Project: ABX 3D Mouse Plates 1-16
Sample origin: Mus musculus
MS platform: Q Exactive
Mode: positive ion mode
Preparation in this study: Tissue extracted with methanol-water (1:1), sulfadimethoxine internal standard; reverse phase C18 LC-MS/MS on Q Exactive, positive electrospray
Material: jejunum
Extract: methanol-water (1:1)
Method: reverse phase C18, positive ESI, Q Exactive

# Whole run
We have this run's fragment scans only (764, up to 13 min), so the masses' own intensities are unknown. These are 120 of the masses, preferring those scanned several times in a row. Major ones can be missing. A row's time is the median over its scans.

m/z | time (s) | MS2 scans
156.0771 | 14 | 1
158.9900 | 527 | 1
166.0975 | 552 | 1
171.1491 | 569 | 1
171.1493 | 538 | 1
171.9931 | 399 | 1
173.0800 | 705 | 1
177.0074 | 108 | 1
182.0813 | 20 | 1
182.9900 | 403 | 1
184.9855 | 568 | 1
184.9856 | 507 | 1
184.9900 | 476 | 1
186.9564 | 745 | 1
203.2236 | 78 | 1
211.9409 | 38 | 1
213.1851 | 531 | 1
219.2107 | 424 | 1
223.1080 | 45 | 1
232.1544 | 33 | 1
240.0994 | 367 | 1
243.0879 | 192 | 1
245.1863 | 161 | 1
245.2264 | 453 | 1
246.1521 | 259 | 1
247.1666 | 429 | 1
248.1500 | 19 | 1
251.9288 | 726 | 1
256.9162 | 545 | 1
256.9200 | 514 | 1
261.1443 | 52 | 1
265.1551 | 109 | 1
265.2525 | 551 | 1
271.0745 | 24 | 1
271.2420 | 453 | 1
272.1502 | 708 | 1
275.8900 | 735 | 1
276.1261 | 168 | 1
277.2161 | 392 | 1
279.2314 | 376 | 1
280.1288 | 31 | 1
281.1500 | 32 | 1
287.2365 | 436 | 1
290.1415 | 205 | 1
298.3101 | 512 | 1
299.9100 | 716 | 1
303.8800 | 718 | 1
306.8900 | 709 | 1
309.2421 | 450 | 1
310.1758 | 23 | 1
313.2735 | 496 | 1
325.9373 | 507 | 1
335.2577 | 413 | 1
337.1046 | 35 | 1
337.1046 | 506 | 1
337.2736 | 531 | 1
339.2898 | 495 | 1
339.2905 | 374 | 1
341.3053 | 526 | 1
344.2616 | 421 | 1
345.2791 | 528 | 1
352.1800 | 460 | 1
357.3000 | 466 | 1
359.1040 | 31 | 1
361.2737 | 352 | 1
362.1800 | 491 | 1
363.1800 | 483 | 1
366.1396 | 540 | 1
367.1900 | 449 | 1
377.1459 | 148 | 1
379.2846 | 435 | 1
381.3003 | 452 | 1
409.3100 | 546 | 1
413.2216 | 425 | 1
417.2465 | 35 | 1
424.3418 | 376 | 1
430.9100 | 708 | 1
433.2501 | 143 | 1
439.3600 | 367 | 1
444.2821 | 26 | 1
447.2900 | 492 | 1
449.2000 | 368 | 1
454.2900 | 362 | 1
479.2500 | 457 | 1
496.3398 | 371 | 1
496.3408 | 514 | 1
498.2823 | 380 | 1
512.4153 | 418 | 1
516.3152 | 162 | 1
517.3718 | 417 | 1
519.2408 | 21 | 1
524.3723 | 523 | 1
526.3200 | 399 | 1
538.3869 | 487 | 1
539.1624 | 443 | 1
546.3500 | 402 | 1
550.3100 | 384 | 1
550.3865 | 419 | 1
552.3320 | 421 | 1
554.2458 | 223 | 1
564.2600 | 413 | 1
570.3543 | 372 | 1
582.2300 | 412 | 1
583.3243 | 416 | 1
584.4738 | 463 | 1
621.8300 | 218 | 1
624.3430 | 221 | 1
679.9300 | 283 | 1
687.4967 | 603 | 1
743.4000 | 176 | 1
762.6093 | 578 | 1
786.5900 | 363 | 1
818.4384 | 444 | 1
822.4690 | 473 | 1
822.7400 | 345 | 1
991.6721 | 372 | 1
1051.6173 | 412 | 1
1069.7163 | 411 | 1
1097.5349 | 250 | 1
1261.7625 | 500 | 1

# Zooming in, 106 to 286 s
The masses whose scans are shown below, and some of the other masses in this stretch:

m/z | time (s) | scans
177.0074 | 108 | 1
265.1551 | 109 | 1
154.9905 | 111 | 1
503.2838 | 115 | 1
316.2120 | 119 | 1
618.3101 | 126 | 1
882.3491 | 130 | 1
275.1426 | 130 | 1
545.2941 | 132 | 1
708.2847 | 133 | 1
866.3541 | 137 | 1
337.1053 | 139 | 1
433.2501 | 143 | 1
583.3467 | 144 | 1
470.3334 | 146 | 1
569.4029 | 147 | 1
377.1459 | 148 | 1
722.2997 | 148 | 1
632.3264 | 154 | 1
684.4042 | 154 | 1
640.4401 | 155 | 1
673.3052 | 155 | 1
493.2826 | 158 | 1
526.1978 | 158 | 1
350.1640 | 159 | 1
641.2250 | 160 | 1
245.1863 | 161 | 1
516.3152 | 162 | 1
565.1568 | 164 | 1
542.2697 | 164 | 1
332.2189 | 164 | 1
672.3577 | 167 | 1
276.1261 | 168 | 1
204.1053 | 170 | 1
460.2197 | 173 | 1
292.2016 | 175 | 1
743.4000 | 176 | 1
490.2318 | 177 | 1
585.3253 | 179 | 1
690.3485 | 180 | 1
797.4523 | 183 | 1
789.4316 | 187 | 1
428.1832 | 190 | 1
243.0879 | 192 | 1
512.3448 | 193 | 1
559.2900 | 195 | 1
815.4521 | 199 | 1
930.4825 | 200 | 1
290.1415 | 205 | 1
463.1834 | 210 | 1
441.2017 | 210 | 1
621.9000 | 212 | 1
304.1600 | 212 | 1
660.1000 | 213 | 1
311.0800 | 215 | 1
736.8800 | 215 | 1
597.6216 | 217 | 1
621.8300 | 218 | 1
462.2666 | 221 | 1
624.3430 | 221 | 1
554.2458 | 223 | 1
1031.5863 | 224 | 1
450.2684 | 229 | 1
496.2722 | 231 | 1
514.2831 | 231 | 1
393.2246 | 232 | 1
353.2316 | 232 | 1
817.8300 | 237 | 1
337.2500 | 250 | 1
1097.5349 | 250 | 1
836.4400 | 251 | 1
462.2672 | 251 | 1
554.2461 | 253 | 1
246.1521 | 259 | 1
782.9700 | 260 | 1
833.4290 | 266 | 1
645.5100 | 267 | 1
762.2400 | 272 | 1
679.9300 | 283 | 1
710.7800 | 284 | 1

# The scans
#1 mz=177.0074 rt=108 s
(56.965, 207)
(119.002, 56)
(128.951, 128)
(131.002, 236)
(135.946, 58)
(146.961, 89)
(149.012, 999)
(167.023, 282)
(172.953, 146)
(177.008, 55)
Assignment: Likely metal adduct ion.

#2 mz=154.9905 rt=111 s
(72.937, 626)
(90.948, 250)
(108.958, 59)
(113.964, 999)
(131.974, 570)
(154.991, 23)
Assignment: Likely inorganic or metal-containing ion.

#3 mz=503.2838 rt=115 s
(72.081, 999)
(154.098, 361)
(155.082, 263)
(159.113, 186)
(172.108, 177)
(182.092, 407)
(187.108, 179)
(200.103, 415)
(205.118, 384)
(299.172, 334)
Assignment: Likely formula C21H38N6O8 ([M+H]+, ion C21H39N6O8+). Class: Carboxylic acids and derivatives.
Candidates for C21H38N6O8 [M+H]+, with the chance of each:
  CC(NC(=O)C(N)CCC(N)=O)C(=O)NC(C(=O)NC(CO)C(=O)NC(C(=O)O)C(C)C)C(C)C (in silico) (22%)
  none of these (78%)
Assigned peaks:
  299.172 = C13H23N4O4+
  205.118 = C8H17N2O4+
  200.103 = C8H14N3O3+
  187.108 = C8H15N2O3+
  182.092 = C8H12N3O2+
  172.108 = C7H14N3O2+
  159.113 = C7H15N2O2+
  155.082 = C7H11N2O2+
  154.098 = C7H12N3O+
  72.081 = C4H10N+

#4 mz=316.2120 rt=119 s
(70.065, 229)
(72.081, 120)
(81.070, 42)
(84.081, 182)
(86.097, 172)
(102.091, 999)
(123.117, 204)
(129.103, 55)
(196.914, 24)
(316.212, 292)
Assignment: Likely formula C16H29NO5 ([M+H]+, ion C16H30NO5+). Class: Fatty Acyls.
Candidates for C16H29NO5 [M+H]+, with the chance of each:
  COC(=O)CCC(=O)OCCN1C(C)(C)CC(O)CC1(C)C (10%)
  CC1(C)CC(OC(=O)CCCC(=O)O)CC(C)(C)N1CCO (in silico) (4%)
  COC(=O)CCC(=O)OC1CC(C)(C)N(CCO)C(C)(C)C1 (in silico) (4%)
  none of these (82%)
Assigned peaks:
  316.212 = precursor
  123.117 = C9H15+ (loss of C7H15NO5)
  102.091 = C5H12NO+
  86.097 = C5H12N+
  84.081 = C5H10N+
  81.070 = C6H9+
  72.081 = C4H10N+
  70.065 = C4H8N+

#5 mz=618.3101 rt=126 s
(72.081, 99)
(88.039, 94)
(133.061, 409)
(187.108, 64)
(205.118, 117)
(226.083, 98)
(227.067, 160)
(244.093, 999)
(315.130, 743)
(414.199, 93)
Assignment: Likely formula C25H43N7O11 ([M+H]+, ion C25H44N7O11+). Class: Carboxylic acids and derivatives.
Candidates for C25H43N7O11 [M+H]+, with the chance of each:
  CC(NC(=O)C(CCC(N)=O)NC(=O)C(N)CC(=O)O)C(=O)NC(C(=O)NC(CO)C(=O)NC(C(=O)O)C(C)C)C(C)C (in silico) (15%)
  none of these (85%)
Assigned peaks:
  244.093 = C9H14N3O5+
  227.067 = C9H11N2O5+
  226.083 = C9H12N3O4+
  205.118 = C8H17N2O4+
  187.108 = C8H15N2O3+
  133.061 = C4H9N2O3+
  88.039 = C3H6NO2+
  72.081 = C4H10N+

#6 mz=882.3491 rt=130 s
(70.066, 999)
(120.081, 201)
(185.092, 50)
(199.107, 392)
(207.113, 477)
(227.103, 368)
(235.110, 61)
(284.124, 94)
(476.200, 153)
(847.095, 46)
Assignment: Low-mass fragments fit 120.081 C8H10N+, 70.066 C4H8N+. Commonly read as 120.081 (phenylalanine immonium), 70.066 (proline immonium), though other structures fit. Formula: undetermined. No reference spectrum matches.

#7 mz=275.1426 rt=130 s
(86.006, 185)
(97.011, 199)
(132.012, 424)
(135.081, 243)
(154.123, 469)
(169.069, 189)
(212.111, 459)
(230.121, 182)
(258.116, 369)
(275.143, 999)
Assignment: Likely formula C12H22N2O3S ([M+H]+, ion C12H23N2O3S+). Class: Carboxylic acids and derivatives.
Candidates for C12H22N2O3S [M+H]+, with the chance of each:
  NC(=O)CCCCCCCC1NC(C(=O)O)CS1 (in silico) (13%)
  none of these (87%)
Assigned peaks:
  275.143 = precursor
  258.116 = C12H20NO3S+ (loss of NH3)
  230.121 = C11H20NO2S+ (loss of CH3NO)
  212.111 = C11H18NOS+ (loss of CH5NO2)
  169.069 = C9H13OS+ (loss of C3H10N2O2)
  154.123 = C9H16NO+ (loss of C3H7NO2S)
  135.081 = C9H11O+
  132.012 = C4H6NO2S+ (loss of C8H17NO)
  97.011 = C5H5S+ (loss of C7H18N2O3)
  86.006 = C3H4NS+ (loss of C9H19NO3)

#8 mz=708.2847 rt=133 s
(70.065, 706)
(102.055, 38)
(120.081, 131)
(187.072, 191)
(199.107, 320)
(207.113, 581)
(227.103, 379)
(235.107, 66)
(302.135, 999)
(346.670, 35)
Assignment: Low-mass fragments fit 120.081 C8H10N+, 70.065 C4H8N+. Commonly read as 70.065 (proline immonium), though other structures fit. Formula: undetermined. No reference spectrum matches.

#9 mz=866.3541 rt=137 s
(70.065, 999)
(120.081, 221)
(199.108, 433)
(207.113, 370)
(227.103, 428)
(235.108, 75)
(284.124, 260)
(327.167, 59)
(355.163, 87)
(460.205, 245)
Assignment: Tentative composition C36H52N9O16+. Class: Polypeptides.
Candidates for C36H51N9O16 [M+H]+, with the chance of each:
  CC(NC(=O)C(CO)NC(=O)CNC(=O)C(CCC(=O)O)NC(=O)C1CCCN1C(=O)C(CC(=O)O)NC(=O)CNC(=O)C(Cc1ccccc1)NC(=O)C(N)CO)C(=O)O (in silico) (16%)
  none of these (84%)
Assigned peaks:
  284.124 = C12H18N3O5+
  235.108 = C12H15N2O3+
  227.103 = C10H15N2O4+
  207.113 = C11H15N2O2+
  199.108 = C9H15N2O3+
  120.081 = C8H10N+
  70.065 = C4H8N+

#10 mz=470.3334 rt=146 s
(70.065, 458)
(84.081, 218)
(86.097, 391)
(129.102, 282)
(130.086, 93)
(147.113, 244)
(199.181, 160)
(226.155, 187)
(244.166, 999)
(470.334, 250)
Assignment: Composition C23H44N5O5+; not identified further. Class: Polypeptides.
Assigned peaks:
  470.334 = precursor
  244.166 = C11H22N3O3+
  226.155 = C11H20N3O2+
  199.181 = C11H23N2O+
  147.113 = C6H15N2O2+
  130.086 = C6H12NO2+
  129.102 = C6H13N2O+
  86.097 = C5H12N+
  84.081 = C5H10N+
  70.065 = C4H8N+

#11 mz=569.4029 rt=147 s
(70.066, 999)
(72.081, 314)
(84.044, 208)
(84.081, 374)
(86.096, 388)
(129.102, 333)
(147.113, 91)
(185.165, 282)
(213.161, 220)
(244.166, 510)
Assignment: Likely formula C28H52N6O6 ([M+H]+, ion C28H53N6O6+). Class: Polypeptides.
Assigned peaks:
  244.166 = C11H22N3O3+
  213.161 = C11H21N2O2+
  185.165 = C10H21N2O+
  147.113 = C6H15N2O2+
  129.102 = C6H13N2O+
  86.096 = C5H12N+
  84.081 = C5H10N+
  84.044 = C4H6NO+
  72.081 = C4H10N+
  70.066 = C4H8N+

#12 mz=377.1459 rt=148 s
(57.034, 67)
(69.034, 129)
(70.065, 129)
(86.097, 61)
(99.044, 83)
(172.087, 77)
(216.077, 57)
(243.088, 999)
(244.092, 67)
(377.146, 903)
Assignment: Level 2: Riboflavin | C17H20N4O6 | [M+H]+ | c1(C)cc2c(cc1C)nc1c(=O)[nH]c(=O)nc-1n2CC(O)C(O)C(O)CO. (Organoheterocyclic compounds / Pteridines and derivatives).
Assigned peaks:
  377.146 = precursor
  243.088 = C12H11N4O2+ (piece *n1c2nc(=O)[nH]c(=O)c-2nc2cc(C)c(C)cc21)
  216.077 = C11H10N3O2+ (loss of C6H11NO4)
  172.087 = C10H10N3+
  99.044 = C5H7O2+
  69.034 = C4H5O+
  57.034 = C3H5O+

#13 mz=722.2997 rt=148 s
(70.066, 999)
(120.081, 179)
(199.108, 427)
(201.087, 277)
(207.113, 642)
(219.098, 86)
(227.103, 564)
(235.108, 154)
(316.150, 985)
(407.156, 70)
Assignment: Likely formula C31H43N7O13 ([M+H]+, ion C31H44N7O13+). Class: Polypeptides.
Candidates for C31H43N7O13 [M+H]+, with the chance of each:
  CC(NC(=O)C(CCC(=O)O)NC(=O)C1CCCN1C(=O)C(CC(=O)O)NC(=O)CNC(=O)C(Cc1ccccc1)NC(=O)C(N)CO)C(=O)O (in silico) (17%)
  none of these (83%)
Assigned peaks:
  316.150 = C13H22N3O6+
  235.108 = C12H15N2O3+
  219.098 = C8H15N2O5+
  207.113 = C11H15N2O2+
  201.087 = C8H13N2O4+
  199.108 = C9H15N2O3+
  120.081 = C8H10N+
  70.066 = C4H8N+

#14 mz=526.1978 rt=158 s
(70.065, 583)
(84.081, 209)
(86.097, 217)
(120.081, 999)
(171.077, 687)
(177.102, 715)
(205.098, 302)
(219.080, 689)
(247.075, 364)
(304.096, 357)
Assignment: Low-mass fragments fit 171.077 C7H11N2O3+, 120.081 C8H10N+, 86.097 C5H12N+, 84.081 C5H10N+, 70.065 C4H8N+. Commonly read as 120.081 (phenylalanine immonium), 86.097 (leucine or isoleucine immonium), 84.081 (lysine or pipecolate immonium), though other structures fit. Formula candidates: C30H28N3O6+ 0.14. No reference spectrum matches.

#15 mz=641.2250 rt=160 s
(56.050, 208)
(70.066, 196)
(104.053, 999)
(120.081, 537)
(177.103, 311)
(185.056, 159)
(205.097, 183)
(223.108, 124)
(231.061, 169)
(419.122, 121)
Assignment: Likely formula C26H36N6O11S ([M+H]+, ion C26H37N6O11S+).
Candidates for C26H36N6O11S [M+H]+, with the chance of each:
  CSCCC(NC(=O)C(CC(=O)O)NC(=O)C(N)CC(=O)O)C(=O)NCC(=O)NC(Cc1ccccc1)C(=O)NCC(=O)O (in silico) (17%)
  none of these (83%)
Assigned peaks:
  231.061 = C8H11N2O6+
  223.108 = C11H15N2O3+
  205.097 = C11H13N2O2+
  185.056 = C7H9N2O4+
  177.103 = C10H13N2O+
  120.081 = C8H10N+
  104.053 = C4H10NS+
  70.066 = C4H8N+
  56.050 = C3H6N+

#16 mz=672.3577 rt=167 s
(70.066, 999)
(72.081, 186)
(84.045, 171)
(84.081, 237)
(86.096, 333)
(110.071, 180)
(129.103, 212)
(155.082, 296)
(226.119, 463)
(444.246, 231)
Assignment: Tentative composition C29H50N7O11+.
Assigned peaks:
  226.119 = C10H16N3O3+
  155.082 = C7H11N2O2+
  129.103 = C6H13N2O+
  110.071 = C5H8N3+
  86.096 = C5H12N+
  84.081 = C5H10N+
  84.045 = C4H6NO+
  72.081 = C4H10N+
  70.066 = C4H8N+

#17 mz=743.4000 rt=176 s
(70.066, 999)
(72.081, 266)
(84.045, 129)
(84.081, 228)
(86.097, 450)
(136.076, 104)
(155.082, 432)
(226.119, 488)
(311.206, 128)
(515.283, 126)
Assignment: Low-mass fragments fit 155.082 C7H11N2O2+, 136.076 C8H10NO+, 86.097 C5H12N+, 84.081 C5H10N+, 84.045 C4H6NO+, 72.081 C4H10N+, 70.066 C4H8N+. Commonly read as 86.097 (leucine or isoleucine immonium), 84.081 (lysine or pipecolate immonium), 70.066 (proline immonium), though other structures fit. Formula: undetermined. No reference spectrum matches.

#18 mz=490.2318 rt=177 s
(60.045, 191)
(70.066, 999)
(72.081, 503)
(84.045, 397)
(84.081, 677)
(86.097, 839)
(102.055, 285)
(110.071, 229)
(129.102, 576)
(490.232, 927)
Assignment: [M+Na]+ of C26H33N3O5; a weak lead is COc1cc(C=CC(=O)N(CCCCN)CCCNC(=O)C=Cc2ccc(O)cc2)ccc1O or something close to it. Another ion of the same compound would help confirm this.
Assigned peaks:
  490.232 = precursor
  129.102 = C6H13N2O+
  110.071 = C5H8N3+
  102.055 = C4H8NO2+
  86.097 = C5H12N+
  84.081 = C5H10N+
  84.045 = C4H6NO+
  72.081 = C4H10N+
  70.066 = C4H8N+
  60.045 = C2H6NO+

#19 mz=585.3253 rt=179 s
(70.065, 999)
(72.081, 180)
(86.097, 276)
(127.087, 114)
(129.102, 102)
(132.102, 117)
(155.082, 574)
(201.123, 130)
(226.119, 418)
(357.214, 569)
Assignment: Likely formula C26H44N6O9 ([M+H]+, ion C26H45N6O9+). Class: Polypeptides.
Assigned peaks:
  226.119 = C10H16N3O3+
  201.123 = C9H17N2O3+
  155.082 = C7H11N2O2+
  132.102 = C6H14NO2+
  129.102 = C6H13N2O+
  127.087 = C6H11N2O+
  86.097 = C5H12N+
  72.081 = C4H10N+
  70.065 = C4H8N+

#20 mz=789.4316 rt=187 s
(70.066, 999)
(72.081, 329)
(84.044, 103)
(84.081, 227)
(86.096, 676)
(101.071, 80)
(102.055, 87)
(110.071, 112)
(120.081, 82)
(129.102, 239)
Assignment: Tentative composition C33H61N10O10S+. This scan alone may not settle the call.
Assigned peaks:
  129.102 = C6H13N2O+
  120.081 = C8H10N+
  110.071 = C5H8N3+
  102.055 = C4H8NO2+
  101.071 = C4H9N2O+
  86.096 = C5H12N+
  84.081 = C5H10N+
  84.044 = C4H6NO+
  72.081 = C4H10N+
  70.066 = C4H8N+

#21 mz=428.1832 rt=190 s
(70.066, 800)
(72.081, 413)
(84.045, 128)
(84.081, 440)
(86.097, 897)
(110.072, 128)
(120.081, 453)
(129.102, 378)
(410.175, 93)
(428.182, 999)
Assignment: Low-mass fragments fit 129.102 C6H13N2O+, 120.081 C8H10N+, 86.097 C5H12N+, 84.081 C5H10N+, 84.045 C4H6NO+, 72.081 C4H10N+, 70.066 C4H8N+. Commonly read as 120.081 (phenylalanine immonium), 86.097 (leucine or isoleucine immonium), 84.081 (lysine or pipecolate immonium), though other structures fit. Formula candidates: C23H22N7O2+ 0.27; C22H26N3O6+ 0.10. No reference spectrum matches.

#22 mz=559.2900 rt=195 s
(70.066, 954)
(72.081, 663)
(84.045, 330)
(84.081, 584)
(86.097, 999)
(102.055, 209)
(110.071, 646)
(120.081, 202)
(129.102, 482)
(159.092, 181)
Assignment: Low-mass fragments fit 159.092 C10H11N2+, 129.102 C6H13N2O+, 120.081 C8H10N+, 110.071 C5H8N3+, 102.055 C4H8NO2+, 86.097 C5H12N+, 84.081 C5H10N+, 84.045 C4H6NO+, 72.081 C4H10N+, 70.066 C4H8N+. Commonly read as 159.092 (tryptophan immonium), 120.081 (phenylalanine immonium), 110.071 (histidine immonium), though other structures fit. Formula: undetermined. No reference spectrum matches.

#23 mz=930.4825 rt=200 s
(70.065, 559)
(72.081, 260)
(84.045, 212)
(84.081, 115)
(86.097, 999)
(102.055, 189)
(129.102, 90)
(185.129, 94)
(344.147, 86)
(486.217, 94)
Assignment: Tentative composition C40H68N9O16+.
Assigned peaks:
  185.129 = C9H17N2O2+
  129.102 = C6H13N2O+
  102.055 = C4H8NO2+
  86.097 = C5H12N+
  84.081 = C5H10N+
  84.045 = C4H6NO+
  72.081 = C4H10N+
  70.065 = C4H8N+

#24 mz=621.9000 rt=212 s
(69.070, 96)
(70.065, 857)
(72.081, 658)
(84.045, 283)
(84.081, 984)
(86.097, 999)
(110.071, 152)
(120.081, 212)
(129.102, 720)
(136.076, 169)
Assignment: Low-mass fragments fit 136.076 C8H10NO+, 129.102 C6H13N2O+, 120.081 C8H10N+, 110.071 C5H8N3+, 86.097 C5H12N+, 84.081 C5H10N+, 84.045 C4H6NO+, 72.081 C4H10N+, 70.065 C4H8N+, 69.070 C5H9+. Commonly read as 136.076 (tyrosine immonium), 120.081 (phenylalanine immonium), 110.071 (histidine immonium), though other structures fit. Formula: undetermined. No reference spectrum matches.

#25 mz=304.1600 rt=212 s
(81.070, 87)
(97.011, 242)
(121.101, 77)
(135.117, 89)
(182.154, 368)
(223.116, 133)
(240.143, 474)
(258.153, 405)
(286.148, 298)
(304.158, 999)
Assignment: Likely formula C14H25NO4S ([M+H]+, ion C14H26NO4S+).
Assigned peaks:
  304.158 = precursor
  286.148 = C14H24NO3S+ (loss of H2O)
  258.153 = C13H24NO2S+ (loss of CH2O2)
  240.143 = C13H22NOS+ (loss of CH2O2 + H2O)
  223.116 = C13H19OS+
  182.154 = C11H20NO+ (loss of C3H6O3S)
  135.117 = C10H15+ (loss of C4H11NO4S)
  121.101 = C9H13+ (loss of C5H13NO4S)
  97.011 = C5H5S+
  81.070 = C6H9+

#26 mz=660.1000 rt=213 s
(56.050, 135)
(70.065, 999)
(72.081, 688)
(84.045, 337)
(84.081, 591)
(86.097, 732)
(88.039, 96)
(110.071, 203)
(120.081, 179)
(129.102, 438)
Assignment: Low-mass fragments fit 129.102 C6H13N2O+, 120.081 C8H10N+, 110.071 C5H8N3+, 88.039 C3H6NO2+, 86.097 C5H12N+, 84.081 C5H10N+, 84.045 C4H6NO+, 72.081 C4H10N+, 70.065 C4H8N+, 56.050 C3H6N+. Commonly read as 120.081 (phenylalanine immonium), 110.071 (histidine immonium), 86.097 (leucine or isoleucine immonium), though other structures fit. Formula candidates: C20H26N3O22+ 0.10. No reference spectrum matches.

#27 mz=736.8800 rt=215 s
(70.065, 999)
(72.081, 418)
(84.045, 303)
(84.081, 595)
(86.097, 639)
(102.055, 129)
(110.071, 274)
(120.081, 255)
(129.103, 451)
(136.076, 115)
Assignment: Low-mass fragments fit 136.076 C8H10NO+, 129.103 C6H13N2O+, 120.081 C8H10N+, 110.071 C5H8N3+, 102.055 C4H8NO2+, 86.097 C5H12N+, 84.081 C5H10N+, 84.045 C4H6NO+, 72.081 C4H10N+, 70.065 C4H8N+. Commonly read as 120.081 (phenylalanine immonium), 110.071 (histidine immonium), 86.097 (leucine or isoleucine immonium), though other structures fit. Formula: undetermined. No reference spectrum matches.

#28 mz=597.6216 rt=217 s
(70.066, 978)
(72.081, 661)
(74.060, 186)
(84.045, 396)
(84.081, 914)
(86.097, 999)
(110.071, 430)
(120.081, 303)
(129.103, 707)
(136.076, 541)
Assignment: Low-mass fragments fit 136.076 C8H10NO+, 129.103 C6H13N2O+, 120.081 C8H10N+, 110.071 C5H8N3+, 86.097 C5H12N+, 84.081 C5H10N+, 84.045 C4H6NO+, 74.060 C3H8NO+, 72.081 C4H10N+, 70.066 C4H8N+. Commonly read as 136.076 (tyrosine immonium), 120.081 (phenylalanine immonium), 110.071 (histidine immonium), though other structures fit. Formula: undetermined. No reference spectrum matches.

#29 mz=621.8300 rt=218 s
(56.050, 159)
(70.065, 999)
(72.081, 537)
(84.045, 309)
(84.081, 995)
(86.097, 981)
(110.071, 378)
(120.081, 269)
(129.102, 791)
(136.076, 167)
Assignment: Low-mass fragments fit 136.076 C8H10NO+, 129.102 C6H13N2O+, 120.081 C8H10N+, 110.071 C5H8N3+, 86.097 C5H12N+, 84.081 C5H10N+, 84.045 C4H6NO+, 72.081 C4H10N+, 70.065 C4H8N+, 56.050 C3H6N+. Commonly read as 136.076 (tyrosine immonium), 120.081 (phenylalanine immonium), 110.071 (histidine immonium), though other structures fit. Formula: undetermined. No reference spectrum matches.

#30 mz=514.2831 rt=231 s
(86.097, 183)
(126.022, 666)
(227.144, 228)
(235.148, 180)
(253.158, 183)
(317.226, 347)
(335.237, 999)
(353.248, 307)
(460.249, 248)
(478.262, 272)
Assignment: Tentatively 7-oxo-taurodeoxycholate, CC(CCC(=O)NCCS(=O)(=O)O)C1CCC2C3C(=O)CC4CC(O)CCC4(C)C3CC(O)C12C (C26H43NO7S, [M+H]+). Class: Steroids and steroid derivatives.
Candidates for C26H43NO7S [M+H]+, with the chance of each:
  7-oxo-taurodeoxycholate, CC(CCC(=O)NCCS(=O)(=O)O)C1CCC2C3C(=O)CC4CC(O)CCC4(C)C3CC(O)C12C (54%)
  none of these (46%)
Assigned peaks:
  478.262 = C26H40NO5S+ (loss of 2 H2O)
  460.249 = C23H40O7S+•
  353.248 = C24H33O2+
  335.237 = C24H31O+
  317.226 = C24H29+
  253.158 = C18H21O+
  235.148 = C18H19+
  227.144 = C16H19O+
  126.022 = C2H8NO3S+
  86.097 = C5H12N+

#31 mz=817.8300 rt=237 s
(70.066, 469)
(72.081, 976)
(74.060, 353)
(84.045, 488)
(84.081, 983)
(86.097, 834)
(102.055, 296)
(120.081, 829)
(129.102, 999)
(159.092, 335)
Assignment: Low-mass fragments fit 159.092 C10H11N2+, 129.102 C6H13N2O+, 120.081 C8H10N+, 102.055 C4H8NO2+, 86.097 C5H12N+, 84.081 C5H10N+, 84.045 C4H6NO+, 74.060 C3H8NO+, 72.081 C4H10N+, 70.066 C4H8N+. Commonly read as 159.092 (tryptophan immonium), 120.081 (phenylalanine immonium), 86.097 (leucine or isoleucine immonium), though other structures fit. Formula: undetermined. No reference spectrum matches.

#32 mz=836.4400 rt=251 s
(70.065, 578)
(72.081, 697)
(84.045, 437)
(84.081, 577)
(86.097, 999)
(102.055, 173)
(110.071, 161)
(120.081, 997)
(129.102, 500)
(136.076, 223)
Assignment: Low-mass fragments fit 136.076 C8H10NO+, 129.102 C6H13N2O+, 120.081 C8H10N+, 110.071 C5H8N3+, 102.055 C4H8NO2+, 86.097 C5H12N+, 84.081 C5H10N+, 84.045 C4H6NO+, 72.081 C4H10N+, 70.065 C4H8N+. Commonly read as 136.076 (tyrosine immonium), 120.081 (phenylalanine immonium), 110.071 (histidine immonium), though other structures fit. Formula: undetermined. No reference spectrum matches.

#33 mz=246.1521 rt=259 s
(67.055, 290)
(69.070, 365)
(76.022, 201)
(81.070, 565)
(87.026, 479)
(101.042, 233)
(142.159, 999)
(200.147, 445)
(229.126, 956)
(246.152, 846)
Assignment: [M+H]+ of C12H23NO2S, probably 2-octyl-1,3-thiazolidine-4-carboxylic acid, CCCCCCCCC1NC(C(=O)O)CS1. Class: Carboxylic acids and derivatives.
Candidates for C12H23NO2S [M+H]+, with the chance of each:
  2-octyl-1,3-thiazolidine-4-carboxylic acid, CCCCCCCCC1NC(C(=O)O)CS1 (70%)
  none of these (30%)
Assigned peaks:
  246.152 = precursor
  229.126 = C12H21O2S+ (loss of NH3)
  200.147 = C11H22NS+ (loss of CH2O2)
  142.159 = C9H20N+ (loss of C3H4O2S)
  101.042 = C5H9S+ (loss of C7H15NO2)
  87.026 = C4H7S+ (loss of C8H17NO2)
  81.070 = C6H9+ (loss of C6H15NO2S)
  76.022 = C2H6NS+ (loss of C10H18O2)
  69.070 = C5H9+ (loss of C7H15NO2S)
  67.055 = C5H7+ (loss of C7H17NO2S)

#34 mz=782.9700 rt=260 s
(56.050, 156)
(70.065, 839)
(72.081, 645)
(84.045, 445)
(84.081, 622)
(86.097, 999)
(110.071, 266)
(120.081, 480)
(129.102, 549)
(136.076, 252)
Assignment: Low-mass fragments fit 136.076 C8H10NO+, 129.102 C6H13N2O+, 120.081 C8H10N+, 110.071 C5H8N3+, 86.097 C5H12N+, 84.081 C5H10N+, 84.045 C4H6NO+, 72.081 C4H10N+, 70.065 C4H8N+, 56.050 C3H6N+. Commonly read as 136.076 (tyrosine immonium), 120.081 (phenylalanine immonium), 110.071 (histidine immonium), though other structures fit. Formula: undetermined. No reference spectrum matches.

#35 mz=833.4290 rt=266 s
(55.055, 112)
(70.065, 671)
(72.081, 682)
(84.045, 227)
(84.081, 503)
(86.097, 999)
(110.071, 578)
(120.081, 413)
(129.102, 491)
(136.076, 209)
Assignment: Low-mass fragments fit 136.076 C8H10NO+, 129.102 C6H13N2O+, 120.081 C8H10N+, 110.071 C5H8N3+, 86.097 C5H12N+, 84.081 C5H10N+, 84.045 C4H6NO+, 72.081 C4H10N+, 70.065 C4H8N+, 55.055 C4H7+. Commonly read as 136.076 (tyrosine immonium), 120.081 (phenylalanine immonium), 110.071 (histidine immonium), though other structures fit. Formula: undetermined. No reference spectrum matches.

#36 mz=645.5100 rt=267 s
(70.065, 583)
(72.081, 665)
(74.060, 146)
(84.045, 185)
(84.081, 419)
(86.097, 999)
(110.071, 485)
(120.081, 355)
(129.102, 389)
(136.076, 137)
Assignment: Low-mass fragments fit 136.076 C8H10NO+, 129.102 C6H13N2O+, 120.081 C8H10N+, 110.071 C5H8N3+, 86.097 C5H12N+, 84.081 C5H10N+, 84.045 C4H6NO+, 74.060 C3H8NO+, 72.081 C4H10N+, 70.065 C4H8N+. Commonly read as 120.081 (phenylalanine immonium), 110.071 (histidine immonium), 86.097 (leucine or isoleucine immonium), though other structures fit. Formula: undetermined. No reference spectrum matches.

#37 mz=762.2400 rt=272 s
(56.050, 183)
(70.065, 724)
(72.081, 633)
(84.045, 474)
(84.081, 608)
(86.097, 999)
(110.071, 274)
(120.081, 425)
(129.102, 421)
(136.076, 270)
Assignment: Low-mass fragments fit 136.076 C8H10NO+, 129.102 C6H13N2O+, 120.081 C8H10N+, 110.071 C5H8N3+, 86.097 C5H12N+, 84.081 C5H10N+, 84.045 C4H6NO+, 72.081 C4H10N+, 70.065 C4H8N+, 56.050 C3H6N+. Commonly read as 136.076 (tyrosine immonium), 120.081 (phenylalanine immonium), 110.071 (histidine immonium), though other structures fit. Formula: undetermined. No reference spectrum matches.

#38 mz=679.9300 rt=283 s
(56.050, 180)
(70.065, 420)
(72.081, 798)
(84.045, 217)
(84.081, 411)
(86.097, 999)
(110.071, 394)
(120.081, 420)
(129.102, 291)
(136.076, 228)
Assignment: Low-mass fragments fit 136.076 C8H10NO+, 129.102 C6H13N2O+, 120.081 C8H10N+, 110.071 C5H8N3+, 86.097 C5H12N+, 84.081 C5H10N+, 84.045 C4H6NO+, 72.081 C4H10N+, 70.065 C4H8N+, 56.050 C3H6N+. Commonly read as 136.076 (tyrosine immonium), 120.081 (phenylalanine immonium), 110.071 (histidine immonium), though other structures fit. Formula: undetermined. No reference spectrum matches.

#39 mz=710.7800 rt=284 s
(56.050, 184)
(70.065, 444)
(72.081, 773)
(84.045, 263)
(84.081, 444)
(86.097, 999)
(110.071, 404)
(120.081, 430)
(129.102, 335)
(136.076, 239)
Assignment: Low-mass fragments fit 136.076 C8H10NO+, 129.102 C6H13N2O+, 120.081 C8H10N+, 110.071 C5H8N3+, 86.097 C5H12N+, 84.081 C5H10N+, 84.045 C4H6NO+, 72.081 C4H10N+, 70.065 C4H8N+, 56.050 C3H6N+. Commonly read as 136.076 (tyrosine immonium), 120.081 (phenylalanine immonium), 110.071 (histidine immonium), though other structures fit. Formula: undetermined. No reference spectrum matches.

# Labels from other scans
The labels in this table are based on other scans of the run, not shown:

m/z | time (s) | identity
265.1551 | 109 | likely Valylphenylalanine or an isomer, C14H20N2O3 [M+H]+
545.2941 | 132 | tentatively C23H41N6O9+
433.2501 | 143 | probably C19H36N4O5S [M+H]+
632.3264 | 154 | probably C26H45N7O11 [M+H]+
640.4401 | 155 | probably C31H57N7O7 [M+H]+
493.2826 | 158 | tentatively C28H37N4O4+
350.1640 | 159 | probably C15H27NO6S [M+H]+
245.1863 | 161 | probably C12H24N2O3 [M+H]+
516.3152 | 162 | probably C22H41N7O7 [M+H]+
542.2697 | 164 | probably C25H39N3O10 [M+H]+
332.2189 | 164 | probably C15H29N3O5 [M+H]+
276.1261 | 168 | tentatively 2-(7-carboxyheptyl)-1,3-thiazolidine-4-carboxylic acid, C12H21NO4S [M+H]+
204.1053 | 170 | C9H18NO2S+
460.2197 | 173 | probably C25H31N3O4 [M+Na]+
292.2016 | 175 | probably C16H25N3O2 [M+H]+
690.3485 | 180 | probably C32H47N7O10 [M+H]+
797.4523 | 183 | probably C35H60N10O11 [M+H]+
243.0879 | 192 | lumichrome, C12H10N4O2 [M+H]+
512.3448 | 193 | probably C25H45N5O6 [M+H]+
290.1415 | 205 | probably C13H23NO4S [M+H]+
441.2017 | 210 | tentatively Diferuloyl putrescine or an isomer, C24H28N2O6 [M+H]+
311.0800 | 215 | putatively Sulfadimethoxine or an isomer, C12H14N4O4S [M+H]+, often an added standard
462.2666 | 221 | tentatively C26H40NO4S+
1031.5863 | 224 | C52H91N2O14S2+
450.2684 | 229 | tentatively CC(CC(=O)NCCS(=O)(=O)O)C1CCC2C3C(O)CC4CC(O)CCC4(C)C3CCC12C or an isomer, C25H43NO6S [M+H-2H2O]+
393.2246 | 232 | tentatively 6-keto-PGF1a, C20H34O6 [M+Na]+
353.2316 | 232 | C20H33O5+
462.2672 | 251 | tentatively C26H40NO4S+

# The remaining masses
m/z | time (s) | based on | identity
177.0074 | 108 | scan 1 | probably a metal adduct ion
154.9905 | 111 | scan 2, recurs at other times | probably an inorganic or metal-containing ion (perhaps background, or a peak's tail)
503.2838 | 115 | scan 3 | probably C21H38N6O8 [M+H]+
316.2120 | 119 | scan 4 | probably C16H29NO5 [M+H]+
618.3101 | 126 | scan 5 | probably C25H43N7O11 [M+H]+
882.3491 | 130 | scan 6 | unknown
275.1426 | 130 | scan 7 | probably C12H22N2O3S [M+H]+
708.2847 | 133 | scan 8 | unknown
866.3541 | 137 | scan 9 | tentatively C36H52N9O16+
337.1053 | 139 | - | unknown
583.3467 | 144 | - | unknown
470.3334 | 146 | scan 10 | C23H44N5O5+
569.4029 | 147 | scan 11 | probably C28H52N6O6 [M+H]+
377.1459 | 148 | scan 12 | putatively Riboflavin, C17H20N4O6 [M+H]+
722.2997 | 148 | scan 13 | probably C31H43N7O13 [M+H]+
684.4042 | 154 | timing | probably [M+2Na-H]+ of the molecule that gives 640.4401 (C31H57N7O7)
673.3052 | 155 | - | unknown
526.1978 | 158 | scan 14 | unknown
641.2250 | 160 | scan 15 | probably C26H36N6O11S [M+H]+
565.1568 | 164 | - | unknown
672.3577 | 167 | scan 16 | tentatively C29H50N7O11+
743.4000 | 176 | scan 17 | unknown
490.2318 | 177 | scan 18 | tentatively COc1cc(C=CC(=O)N(CCCCN)CCCNC(=O)C=Cc2ccc(O)cc2)ccc1O or an isomer, C26H33N3O5 [M+Na]+
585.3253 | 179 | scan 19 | probably C26H44N6O9 [M+H]+
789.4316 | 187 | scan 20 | tentatively C33H61N10O10S+
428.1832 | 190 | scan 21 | unknown
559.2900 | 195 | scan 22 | unknown
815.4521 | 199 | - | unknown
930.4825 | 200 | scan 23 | tentatively C40H68N9O16+
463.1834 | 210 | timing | probably [M+Na]+ of the molecule that gives 441.2017 (tentatively Diferuloyl putrescine or an isomer)
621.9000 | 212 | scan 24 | unknown
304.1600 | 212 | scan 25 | probably C14H25NO4S [M+H]+
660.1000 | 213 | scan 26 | unknown
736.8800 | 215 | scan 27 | unknown
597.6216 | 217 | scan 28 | unknown
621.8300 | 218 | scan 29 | unknown
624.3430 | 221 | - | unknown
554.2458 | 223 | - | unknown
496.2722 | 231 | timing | probably [M+H-H2O]+ of the molecule that gives 514.2831 (tentatively 7-oxo-taurodeoxycholate)
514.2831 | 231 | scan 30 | tentatively 7-oxo-taurodeoxycholate, C26H43NO7S [M+H]+
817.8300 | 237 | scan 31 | unknown
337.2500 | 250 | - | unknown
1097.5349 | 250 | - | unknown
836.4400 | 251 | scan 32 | unknown
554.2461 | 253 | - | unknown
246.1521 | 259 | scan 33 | likely 2-octyl-1,3-thiazolidine-4-carboxylic acid, C12H23NO2S [M+H]+
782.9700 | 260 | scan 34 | unknown
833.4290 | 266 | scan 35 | unknown
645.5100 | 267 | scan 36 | unknown
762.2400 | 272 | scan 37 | unknown
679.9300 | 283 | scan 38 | unknown
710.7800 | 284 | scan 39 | unknown

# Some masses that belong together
- At 155 s, 2 masses probably come from one molecule, C31H57N7O7: 640.4401 [M+H]+ and 684.4042 [M+2Na-H]+.
- At 210 s, 2 masses probably come from one molecule, tentatively Diferuloyl putrescine or an isomer (C24H28N2O6): 441.2017 [M+H]+ and 463.1834 [M+Na]+.
- At 231 s, 2 masses probably come from one molecule, tentatively 7-oxo-taurodeoxycholate (C26H43NO7S): 514.2831 [M+H]+ and 496.2722 [M+H-H2O]+.